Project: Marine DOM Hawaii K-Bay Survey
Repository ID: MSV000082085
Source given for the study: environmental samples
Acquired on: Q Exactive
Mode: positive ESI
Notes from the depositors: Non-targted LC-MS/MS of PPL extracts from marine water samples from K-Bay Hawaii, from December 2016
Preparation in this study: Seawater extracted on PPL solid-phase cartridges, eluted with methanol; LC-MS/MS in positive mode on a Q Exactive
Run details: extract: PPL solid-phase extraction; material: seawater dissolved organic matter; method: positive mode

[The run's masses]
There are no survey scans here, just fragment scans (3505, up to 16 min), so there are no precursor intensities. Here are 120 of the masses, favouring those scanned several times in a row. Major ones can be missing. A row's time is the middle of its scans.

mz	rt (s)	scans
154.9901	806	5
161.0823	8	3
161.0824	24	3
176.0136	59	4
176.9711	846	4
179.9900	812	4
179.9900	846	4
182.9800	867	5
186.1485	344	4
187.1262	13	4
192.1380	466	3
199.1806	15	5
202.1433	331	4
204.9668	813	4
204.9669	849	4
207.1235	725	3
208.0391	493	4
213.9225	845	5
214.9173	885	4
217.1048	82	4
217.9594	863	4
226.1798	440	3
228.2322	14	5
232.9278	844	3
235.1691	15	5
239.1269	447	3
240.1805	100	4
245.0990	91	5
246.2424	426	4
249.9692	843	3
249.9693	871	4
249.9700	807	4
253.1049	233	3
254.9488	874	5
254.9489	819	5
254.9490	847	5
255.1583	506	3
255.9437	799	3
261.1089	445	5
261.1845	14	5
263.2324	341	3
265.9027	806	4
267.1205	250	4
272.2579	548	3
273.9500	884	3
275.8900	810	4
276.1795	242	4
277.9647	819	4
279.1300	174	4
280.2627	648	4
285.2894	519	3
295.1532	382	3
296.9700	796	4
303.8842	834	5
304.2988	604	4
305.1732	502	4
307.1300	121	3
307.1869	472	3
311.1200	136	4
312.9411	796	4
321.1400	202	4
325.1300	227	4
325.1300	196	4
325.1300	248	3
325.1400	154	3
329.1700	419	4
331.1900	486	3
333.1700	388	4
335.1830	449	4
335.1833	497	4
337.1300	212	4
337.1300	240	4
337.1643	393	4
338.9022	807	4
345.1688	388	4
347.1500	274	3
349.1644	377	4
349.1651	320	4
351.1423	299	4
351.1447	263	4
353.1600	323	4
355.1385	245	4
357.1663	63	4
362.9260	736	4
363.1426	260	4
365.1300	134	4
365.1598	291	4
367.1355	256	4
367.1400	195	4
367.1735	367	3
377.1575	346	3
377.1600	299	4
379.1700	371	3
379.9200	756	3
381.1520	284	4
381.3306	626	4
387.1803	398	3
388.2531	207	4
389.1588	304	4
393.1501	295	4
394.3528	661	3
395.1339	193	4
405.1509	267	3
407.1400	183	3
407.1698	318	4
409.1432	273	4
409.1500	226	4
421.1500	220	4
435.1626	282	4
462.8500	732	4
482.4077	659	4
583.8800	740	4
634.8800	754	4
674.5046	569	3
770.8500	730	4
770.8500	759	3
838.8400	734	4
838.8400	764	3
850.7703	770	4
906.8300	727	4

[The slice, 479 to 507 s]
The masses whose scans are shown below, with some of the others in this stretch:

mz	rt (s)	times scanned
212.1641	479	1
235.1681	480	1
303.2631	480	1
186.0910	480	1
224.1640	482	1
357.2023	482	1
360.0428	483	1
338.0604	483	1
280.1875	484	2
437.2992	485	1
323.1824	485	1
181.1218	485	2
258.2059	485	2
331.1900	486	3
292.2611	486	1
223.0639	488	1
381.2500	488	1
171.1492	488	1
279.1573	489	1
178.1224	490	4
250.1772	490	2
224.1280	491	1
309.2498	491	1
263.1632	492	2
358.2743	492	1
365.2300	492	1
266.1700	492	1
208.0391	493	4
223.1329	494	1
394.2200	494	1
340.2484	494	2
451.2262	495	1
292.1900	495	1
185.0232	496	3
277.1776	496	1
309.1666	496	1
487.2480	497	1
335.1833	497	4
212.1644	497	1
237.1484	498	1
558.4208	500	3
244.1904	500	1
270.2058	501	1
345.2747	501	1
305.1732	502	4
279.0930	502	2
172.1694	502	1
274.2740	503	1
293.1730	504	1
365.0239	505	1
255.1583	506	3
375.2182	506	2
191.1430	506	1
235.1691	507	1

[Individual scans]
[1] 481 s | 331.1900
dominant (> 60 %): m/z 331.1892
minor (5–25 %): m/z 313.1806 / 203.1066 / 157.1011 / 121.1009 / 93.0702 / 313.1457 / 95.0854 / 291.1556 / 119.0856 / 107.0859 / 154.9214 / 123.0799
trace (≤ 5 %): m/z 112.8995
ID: The ion is C20H27O4+. (p = 0.97).
Peak formulas, by exact mass:
- 331.1892 C20H27O4+ (precursor)
- 313.1806 C20H25O3+ (loss of H2O)
- 203.1066 C13H15O2+
- 157.1011 C12H13+
- 123.0799 C8H11O+
- 121.1009 C9H13+
- 119.0856 C9H11+
- 107.0859 C8H11+
- 95.0854 C7H11+
- 93.0702 C7H9+

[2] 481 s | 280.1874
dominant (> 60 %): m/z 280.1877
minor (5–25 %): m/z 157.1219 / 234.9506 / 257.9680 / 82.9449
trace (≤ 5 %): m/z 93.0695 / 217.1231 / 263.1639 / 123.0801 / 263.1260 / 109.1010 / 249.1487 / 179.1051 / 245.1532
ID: [M+Na]+ of C14H27NO3: N-Lauroylglycine, CCCCCCCCCCCC(=O)NCC(=O)O, or an isomer much like it.

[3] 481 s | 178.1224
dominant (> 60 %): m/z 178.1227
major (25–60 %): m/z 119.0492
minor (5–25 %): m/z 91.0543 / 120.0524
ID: The ion is C11H16NO+. (p = 1.00).
Peak formulas, by exact mass:
- 178.1227 C11H16NO+ (precursor)
- 119.0492 C8H7O+ (loss of C3H9N)
- 91.0543 C7H7+ (loss of C4H9NO)

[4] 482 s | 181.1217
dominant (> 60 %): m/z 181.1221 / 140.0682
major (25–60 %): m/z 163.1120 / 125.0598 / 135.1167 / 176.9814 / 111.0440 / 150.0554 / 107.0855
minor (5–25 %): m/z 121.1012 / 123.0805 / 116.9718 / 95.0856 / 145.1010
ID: Likely formula C11H16O2 ([M+H]+, ion C11H17O2+). (p = 0.76).
Peak formulas, by exact mass:
- 181.1221 C11H17O2+ (precursor)
- 163.1120 C11H15O+ (loss of H2O)
- 145.1010 C11H13+ (loss of 2 H2O)
- 135.1167 C10H15+ (loss of CH2O2)
- 125.0598 C7H9O2+ (loss of C4H8)
- 123.0805 C8H11O+ (loss of C3H6O)
- 121.1012 C9H13+ (loss of C2H4O2)
- 111.0440 C6H7O2+ (loss of C5H10)
- 107.0855 C8H11+ (loss of C3H6O2)
- 95.0856 C7H11+ (loss of C4H6O2)

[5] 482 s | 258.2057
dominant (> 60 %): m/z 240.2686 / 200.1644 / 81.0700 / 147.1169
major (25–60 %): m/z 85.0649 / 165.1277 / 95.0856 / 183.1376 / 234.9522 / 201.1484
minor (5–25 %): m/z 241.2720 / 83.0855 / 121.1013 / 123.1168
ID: Comes out with scan 2, and the two masses fit one molecule, C14H27NO3, as [M+Na]+ there and [M+H]+ here. So this ion is probably C14H28NO3+.
Peak formulas, by exact mass:
- 201.1484 C11H21O3+ (loss of C3H7N)
- 200.1644 C11H22NO2+ (loss of C3H6O)
- 183.1376 C11H19O2+ (loss of C3H9NO)
- 165.1277 C11H17O+
- 147.1169 C11H15+
- 123.1168 C9H15+
- 121.1013 C9H13+
- 95.0856 C7H11+
- 85.0649 C5H9O+
- 83.0855 C6H11+
- 81.0700 C6H9+

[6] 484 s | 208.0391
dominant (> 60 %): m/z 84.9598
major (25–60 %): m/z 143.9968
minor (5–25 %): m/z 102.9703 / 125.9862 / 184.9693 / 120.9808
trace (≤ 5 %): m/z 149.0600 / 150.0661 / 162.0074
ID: Probably not a sample metabolite as such: calcium adduct ion, CaC7H10N3O2+. (p = 0.80)

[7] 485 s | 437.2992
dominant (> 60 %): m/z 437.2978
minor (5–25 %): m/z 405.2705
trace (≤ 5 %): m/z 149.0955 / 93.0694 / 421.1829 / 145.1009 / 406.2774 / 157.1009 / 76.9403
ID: Low-mass fragments fit 157.1009 C12H13+, 145.1009 C11H13+, 93.0694 C7H9+.

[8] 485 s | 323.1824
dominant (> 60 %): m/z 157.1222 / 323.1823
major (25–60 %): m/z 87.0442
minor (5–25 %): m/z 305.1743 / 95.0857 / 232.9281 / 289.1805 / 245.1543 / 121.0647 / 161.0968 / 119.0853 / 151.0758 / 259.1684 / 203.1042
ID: Low-mass fragments fit 119.0853 C9H11+, 95.0857 C7H11+, 87.0442 C4H7O2+. Tentative formulas, best first: C16H28NaO5+ 0.22.

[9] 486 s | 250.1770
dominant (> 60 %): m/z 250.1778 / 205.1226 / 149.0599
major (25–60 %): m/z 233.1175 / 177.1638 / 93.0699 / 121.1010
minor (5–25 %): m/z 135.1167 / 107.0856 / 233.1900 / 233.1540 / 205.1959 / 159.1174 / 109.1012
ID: The ion is C13H25NNaO2+. This ion alone may not settle the call.

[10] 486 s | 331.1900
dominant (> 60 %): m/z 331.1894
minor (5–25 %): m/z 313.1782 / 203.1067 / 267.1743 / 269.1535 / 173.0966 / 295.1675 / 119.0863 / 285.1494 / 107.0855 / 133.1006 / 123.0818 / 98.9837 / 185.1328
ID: The ion is C20H27O4+. (p = 0.99).
Peak formulas, by exact mass:
- 331.1894 C20H27O4+ (precursor)
- 313.1782 C20H25O3+ (loss of H2O)
- 295.1675 C20H23O2+ (loss of 2 H2O)
- 285.1494 C18H21O3+ (loss of C2H6O)
- 269.1535 C18H21O2+ (loss of C2H6O2)
- 267.1743 C19H23O+ (loss of CH2O2 + H2O)
- 203.1067 C13H15O2+
- 185.1328 C14H17+
- 173.0966 C12H13O+
- 133.1006 C10H13+
- 119.0863 C9H11+
- 107.0855 C8H11+

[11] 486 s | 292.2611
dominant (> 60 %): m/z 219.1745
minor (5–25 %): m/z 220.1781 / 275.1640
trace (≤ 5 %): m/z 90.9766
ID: The ion is C19H34NO+. (p = 1.00). Likely class: Benzene and substituted derivatives.
Peak formulas, by exact mass:
- 219.1745 C15H23O+ (loss of C4H11N)

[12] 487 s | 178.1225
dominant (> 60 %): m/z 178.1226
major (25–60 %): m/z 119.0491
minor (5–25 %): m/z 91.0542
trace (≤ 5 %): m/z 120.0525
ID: The ion is C11H16NO+. (p = 1.00).
Peak formulas, by exact mass:
- 178.1226 C11H16NO+ (precursor)
- 119.0491 C8H7O+ (loss of C3H9N)
- 91.0542 C7H7+ (loss of C4H9NO)

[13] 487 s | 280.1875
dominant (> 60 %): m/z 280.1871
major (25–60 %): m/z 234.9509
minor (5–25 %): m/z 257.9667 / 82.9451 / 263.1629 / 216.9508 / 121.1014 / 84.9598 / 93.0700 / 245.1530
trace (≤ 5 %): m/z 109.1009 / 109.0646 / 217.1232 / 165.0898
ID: The ion is C14H27NNaO3+. A better scan would help confirm this.

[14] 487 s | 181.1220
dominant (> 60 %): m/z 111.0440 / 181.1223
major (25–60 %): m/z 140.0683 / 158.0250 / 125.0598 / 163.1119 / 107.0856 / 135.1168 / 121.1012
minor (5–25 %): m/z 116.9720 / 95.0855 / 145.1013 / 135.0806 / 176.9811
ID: The ion is C11H17O2+. (p = 1.00).
Peak formulas, by exact mass:
- 181.1223 C11H17O2+ (precursor)
- 163.1119 C11H15O+ (loss of H2O)
- 145.1013 C11H13+ (loss of 2 H2O)
- 135.1168 C10H15+ (loss of CH2O2)
- 135.0806 C9H11O+ (loss of C2H6O)
- 125.0598 C7H9O2+ (loss of C4H8)
- 121.1012 C9H13+ (loss of C2H4O2)
- 111.0440 C6H7O2+ (loss of C5H10)
- 107.0856 C8H11+ (loss of C3H6O2)
- 95.0855 C7H11+ (loss of C4H6O2)

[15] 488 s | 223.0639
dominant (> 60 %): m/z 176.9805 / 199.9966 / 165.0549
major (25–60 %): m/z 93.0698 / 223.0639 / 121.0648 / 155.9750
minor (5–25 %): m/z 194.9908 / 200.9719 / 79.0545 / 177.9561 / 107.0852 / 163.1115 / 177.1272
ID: Low-mass fragments fit 107.0852 C8H11+, 93.0698 C7H9+, 79.0545 C6H7+.

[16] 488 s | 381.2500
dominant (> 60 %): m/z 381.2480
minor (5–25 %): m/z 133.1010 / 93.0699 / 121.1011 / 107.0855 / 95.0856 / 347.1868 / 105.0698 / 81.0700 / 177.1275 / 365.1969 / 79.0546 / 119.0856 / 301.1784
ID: Low-mass fragments fit 133.1010 C10H13+, 121.1011 C9H13+, 119.0856 C9H11+, 107.0855 C8H11+, 105.0698 C8H9+, 95.0856 C7H11+, 93.0699 C7H9+, 81.0700 C6H9+, 79.0546 C6H7+.

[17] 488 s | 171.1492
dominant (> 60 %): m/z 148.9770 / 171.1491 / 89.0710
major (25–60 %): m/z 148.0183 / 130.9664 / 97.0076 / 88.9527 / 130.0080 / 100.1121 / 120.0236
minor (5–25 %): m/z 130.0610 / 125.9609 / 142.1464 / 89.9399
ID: Likely formula C9H18N2O ([M+H]+, ion C9H19N2O+). Much of the strong signal is not assigned to this ion.

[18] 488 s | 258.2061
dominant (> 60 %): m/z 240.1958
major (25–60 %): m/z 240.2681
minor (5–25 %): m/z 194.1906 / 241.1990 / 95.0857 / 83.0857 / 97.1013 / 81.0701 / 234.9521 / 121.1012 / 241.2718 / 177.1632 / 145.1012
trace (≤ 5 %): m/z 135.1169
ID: Appears at about the same time as scan 2, and together they fit one molecule, C14H27NO3, as [M+Na]+ there and [M+H]+ here. So this ion is probably C14H28NO3+.
Peak formulas, by exact mass:
- 240.1958 C14H26NO2+ (loss of H2O)
- 194.1906 C13H24N+ (loss of CH2O2 + H2O)
- 177.1632 C13H21+
- 145.1012 C11H13+
- 135.1169 C10H15+
- 121.1012 C9H13+
- 97.1013 C7H13+
- 95.0857 C7H11+
- 83.0857 C6H11+
- 81.0701 C6H9+
Ranked candidates for C14H27NO3 [M+H]+:
- 14-amino-14-oxotetradecanoic acid, NC(=O)CCCCCCCCCCCCC(=O)O (in silico) 16%
- none of these 84%

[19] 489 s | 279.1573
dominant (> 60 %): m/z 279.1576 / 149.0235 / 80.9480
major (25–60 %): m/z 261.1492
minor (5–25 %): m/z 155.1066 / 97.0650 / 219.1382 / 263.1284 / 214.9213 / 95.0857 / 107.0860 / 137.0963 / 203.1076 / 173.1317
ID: Best ion formula, uncertain: C16H23O4+. (p = 0.79). Likely class: Benzene and substituted derivatives.
Peak formulas, by exact mass:
- 279.1576 C16H23O4+ (precursor)
- 263.1284 C15H19O4+ (loss of CH4)
- 261.1492 C16H21O3+ (loss of H2O)
- 219.1382 C14H19O2+ (loss of C2H4O2)
- 203.1076 C13H15O2+ (loss of C3H8O2)
- 173.1317 C13H17+
- 155.1066 C9H15O2+
- 149.0235 C8H5O3+
- 137.0963 C9H13O+
- 107.0860 C8H11+
- 97.0650 C6H9O+
- 95.0857 C7H11+

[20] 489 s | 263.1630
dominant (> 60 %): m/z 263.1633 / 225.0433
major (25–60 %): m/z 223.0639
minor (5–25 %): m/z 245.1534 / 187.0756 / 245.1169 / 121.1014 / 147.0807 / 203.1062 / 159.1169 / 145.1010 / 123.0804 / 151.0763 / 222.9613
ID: The ion is C16H23O3+.

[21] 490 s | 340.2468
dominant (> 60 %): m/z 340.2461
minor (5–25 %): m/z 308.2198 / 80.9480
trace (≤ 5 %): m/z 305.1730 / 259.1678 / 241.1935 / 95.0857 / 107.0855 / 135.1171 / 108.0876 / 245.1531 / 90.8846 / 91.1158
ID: Best ion formula, uncertain: C19H34NO4+. (p = 0.64).
Peak formulas, by exact mass:
- 340.2461 C19H34NO4+ (precursor)
- 308.2198 C18H30NO3+ (loss of CH4O)
- 259.1678 C17H23O2+
- 245.1531 C16H21O2+
- 241.1935 C18H25+
- 135.1171 C10H15+
- 107.0855 C8H11+
- 95.0857 C7H11+
Ranked candidates for C19H33NO4 [M+H]+:
- COC1CC(CC2C3CC4OCOC4CC3CCN2C)CCC1O 5%
- COC1CC2C(CCN3CC4C(CCC(O)C4OC)CC23)CC1O 4%
- COC1CC2CCN3CC4C(CCC(O)C4OC)CC3C2CC1O 4%
- none of these 87%

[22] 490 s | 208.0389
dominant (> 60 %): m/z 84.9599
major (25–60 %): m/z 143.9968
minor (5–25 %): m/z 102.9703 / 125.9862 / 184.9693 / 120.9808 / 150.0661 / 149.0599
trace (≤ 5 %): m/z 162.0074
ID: Probably not a sample metabolite as such: calcium adduct ion, CaC7H10N3O2+. (p = 0.80)

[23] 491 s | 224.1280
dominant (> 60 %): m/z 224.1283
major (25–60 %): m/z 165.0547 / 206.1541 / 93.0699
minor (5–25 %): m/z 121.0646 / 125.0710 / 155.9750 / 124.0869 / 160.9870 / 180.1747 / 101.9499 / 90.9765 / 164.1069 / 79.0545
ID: Best ion formula, uncertain: C12H18NO3+. (p = 0.84).
Peak formulas, by exact mass:
- 224.1283 C12H18NO3+ (precursor)
- 165.0547 C9H9O3+ (loss of C3H9N)
- 164.1069 C10H14NO+ (loss of C2H4O2)
- 121.0646 C8H9O+
- 93.0699 C7H9+
- 79.0545 C6H7+

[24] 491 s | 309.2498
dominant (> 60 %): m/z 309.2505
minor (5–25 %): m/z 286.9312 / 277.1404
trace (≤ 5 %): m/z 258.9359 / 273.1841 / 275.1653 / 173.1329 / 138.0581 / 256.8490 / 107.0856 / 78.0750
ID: The ion is C16H34N2NaO2+. This ion alone may not settle the call.

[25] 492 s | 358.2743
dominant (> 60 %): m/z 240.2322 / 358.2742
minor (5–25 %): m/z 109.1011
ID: Best ion formula, uncertain: C23H36NO2+. (p = 0.54).
Peak formulas, by exact mass:
- 358.2742 C23H36NO2+ (precursor)
- 240.2322 C15H30NO+
- 109.1011 C8H13+

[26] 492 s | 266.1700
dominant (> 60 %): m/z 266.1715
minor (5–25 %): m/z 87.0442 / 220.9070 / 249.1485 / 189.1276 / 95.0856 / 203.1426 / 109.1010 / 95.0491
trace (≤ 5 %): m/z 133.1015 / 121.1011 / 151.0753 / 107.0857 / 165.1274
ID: Low-mass fragments fit 133.1015 C10H13+, 121.1011 C9H13+, 109.1010 C8H13+, 107.0857 C8H11+, 95.0856 C7H11+, 87.0442 C4H7O2+.

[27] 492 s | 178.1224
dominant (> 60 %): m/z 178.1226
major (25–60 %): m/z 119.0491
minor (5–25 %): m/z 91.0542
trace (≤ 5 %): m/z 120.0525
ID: The ion is C11H16NO+. (p = 1.00).
Peak formulas, by exact mass:
- 178.1226 C11H16NO+ (precursor)
- 119.0491 C8H7O+ (loss of C3H9N)
- 91.0542 C7H7+ (loss of C4H9NO)

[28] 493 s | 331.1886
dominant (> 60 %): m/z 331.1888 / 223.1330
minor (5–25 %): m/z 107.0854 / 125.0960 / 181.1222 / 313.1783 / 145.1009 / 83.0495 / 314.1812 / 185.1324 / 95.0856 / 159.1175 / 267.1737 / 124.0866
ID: Likely formula C20H26O4 ([M+H]+, ion C20H27O4+). (p = 0.72).
Peak formulas, by exact mass:
- 331.1888 C20H27O4+ (precursor)
- 313.1783 C20H25O3+ (loss of H2O)
- 267.1737 C19H23O+ (loss of CH2O2 + H2O)
- 223.1330 C13H19O3+
- 185.1324 C14H17+
- 181.1222 C11H17O2+
- 159.1175 C12H15+
- 145.1009 C11H13+
- 125.0960 C8H13O+
- 107.0854 C8H11+
- 95.0856 C7H11+
- 83.0495 C5H7O+

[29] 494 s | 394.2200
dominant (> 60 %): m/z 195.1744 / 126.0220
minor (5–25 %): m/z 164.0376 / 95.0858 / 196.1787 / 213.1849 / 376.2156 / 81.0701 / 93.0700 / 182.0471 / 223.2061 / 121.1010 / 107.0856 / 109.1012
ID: Low-mass fragments fit 121.1010 C9H13+, 109.1012 C8H13+, 107.0856 C8H11+, 95.0858 C7H11+, 93.0700 C7H9+, 81.0701 C6H9+.

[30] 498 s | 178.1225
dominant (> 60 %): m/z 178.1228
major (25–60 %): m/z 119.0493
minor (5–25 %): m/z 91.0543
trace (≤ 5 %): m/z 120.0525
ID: The ion is C11H16NO+. (p = 1.00).
Peak formulas, by exact mass:
- 178.1228 C11H16NO+ (precursor)
- 119.0493 C8H7O+ (loss of C3H9N)
- 91.0543 C7H7+ (loss of C4H9NO)

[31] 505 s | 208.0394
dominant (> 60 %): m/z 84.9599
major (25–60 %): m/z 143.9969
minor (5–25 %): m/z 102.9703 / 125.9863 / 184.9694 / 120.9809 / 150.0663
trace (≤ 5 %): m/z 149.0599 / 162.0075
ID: Probably not a sample metabolite as such: calcium adduct ion, CaC7H10N3O2+. (p = 0.80)

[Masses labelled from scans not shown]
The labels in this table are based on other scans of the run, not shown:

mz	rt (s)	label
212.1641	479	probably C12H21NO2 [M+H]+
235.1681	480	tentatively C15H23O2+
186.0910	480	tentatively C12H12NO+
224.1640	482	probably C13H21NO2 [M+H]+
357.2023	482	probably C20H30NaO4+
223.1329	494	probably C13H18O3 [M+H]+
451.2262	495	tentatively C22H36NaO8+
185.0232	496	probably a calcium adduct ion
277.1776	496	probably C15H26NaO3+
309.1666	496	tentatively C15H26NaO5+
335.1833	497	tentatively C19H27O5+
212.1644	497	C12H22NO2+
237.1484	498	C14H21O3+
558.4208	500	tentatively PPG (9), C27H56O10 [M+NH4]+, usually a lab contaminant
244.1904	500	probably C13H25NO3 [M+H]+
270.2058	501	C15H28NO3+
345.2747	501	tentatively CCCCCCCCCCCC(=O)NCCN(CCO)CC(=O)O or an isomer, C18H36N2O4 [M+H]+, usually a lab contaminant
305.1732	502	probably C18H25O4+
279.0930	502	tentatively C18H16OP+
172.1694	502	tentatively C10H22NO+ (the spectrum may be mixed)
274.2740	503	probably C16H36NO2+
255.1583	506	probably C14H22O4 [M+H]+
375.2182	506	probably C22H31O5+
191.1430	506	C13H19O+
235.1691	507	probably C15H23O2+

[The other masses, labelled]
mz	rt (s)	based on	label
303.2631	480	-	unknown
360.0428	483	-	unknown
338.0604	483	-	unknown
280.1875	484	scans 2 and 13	likely N-Lauroylglycine or an isomer, C14H27NO3 [M+Na]+
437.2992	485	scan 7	unknown
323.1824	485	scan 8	unknown
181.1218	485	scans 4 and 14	probably C11H16O2 [M+H]+
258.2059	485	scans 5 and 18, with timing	probably [M+H]+ of the molecule that gives 280.1875 (likely N-Lauroylglycine or an isomer)
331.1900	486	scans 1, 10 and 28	probably C20H26O4 [M+H]+
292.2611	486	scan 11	C19H34NO+
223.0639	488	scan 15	unknown
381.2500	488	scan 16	unknown
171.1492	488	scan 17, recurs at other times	probably C9H18N2O [M+H]+ (the spectrum may be mixed) (perhaps background, or a peak's tail)
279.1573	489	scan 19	tentatively C16H23O4+
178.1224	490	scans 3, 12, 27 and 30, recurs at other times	C11H16NO+ (perhaps background, or a peak's tail)
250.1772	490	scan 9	probably C13H25NNaO2+
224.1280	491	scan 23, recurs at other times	tentatively C12H18NO3+ (perhaps background, or a peak's tail)
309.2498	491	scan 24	probably C16H34N2NaO2+
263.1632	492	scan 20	probably C16H23O3+
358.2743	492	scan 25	tentatively C23H36NO2+
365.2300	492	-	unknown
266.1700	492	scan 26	unknown
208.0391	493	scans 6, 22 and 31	probably a calcium adduct ion
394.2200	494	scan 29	unknown
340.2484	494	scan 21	tentatively C19H34NO4+
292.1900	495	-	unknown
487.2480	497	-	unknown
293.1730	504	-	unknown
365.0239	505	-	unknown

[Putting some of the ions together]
- At 484 s, 2 masses probably come from one molecule, likely N-Lauroylglycine or an isomer (C14H27NO3): 280.1875 [M+Na]+ and 258.2059 [M+H]+.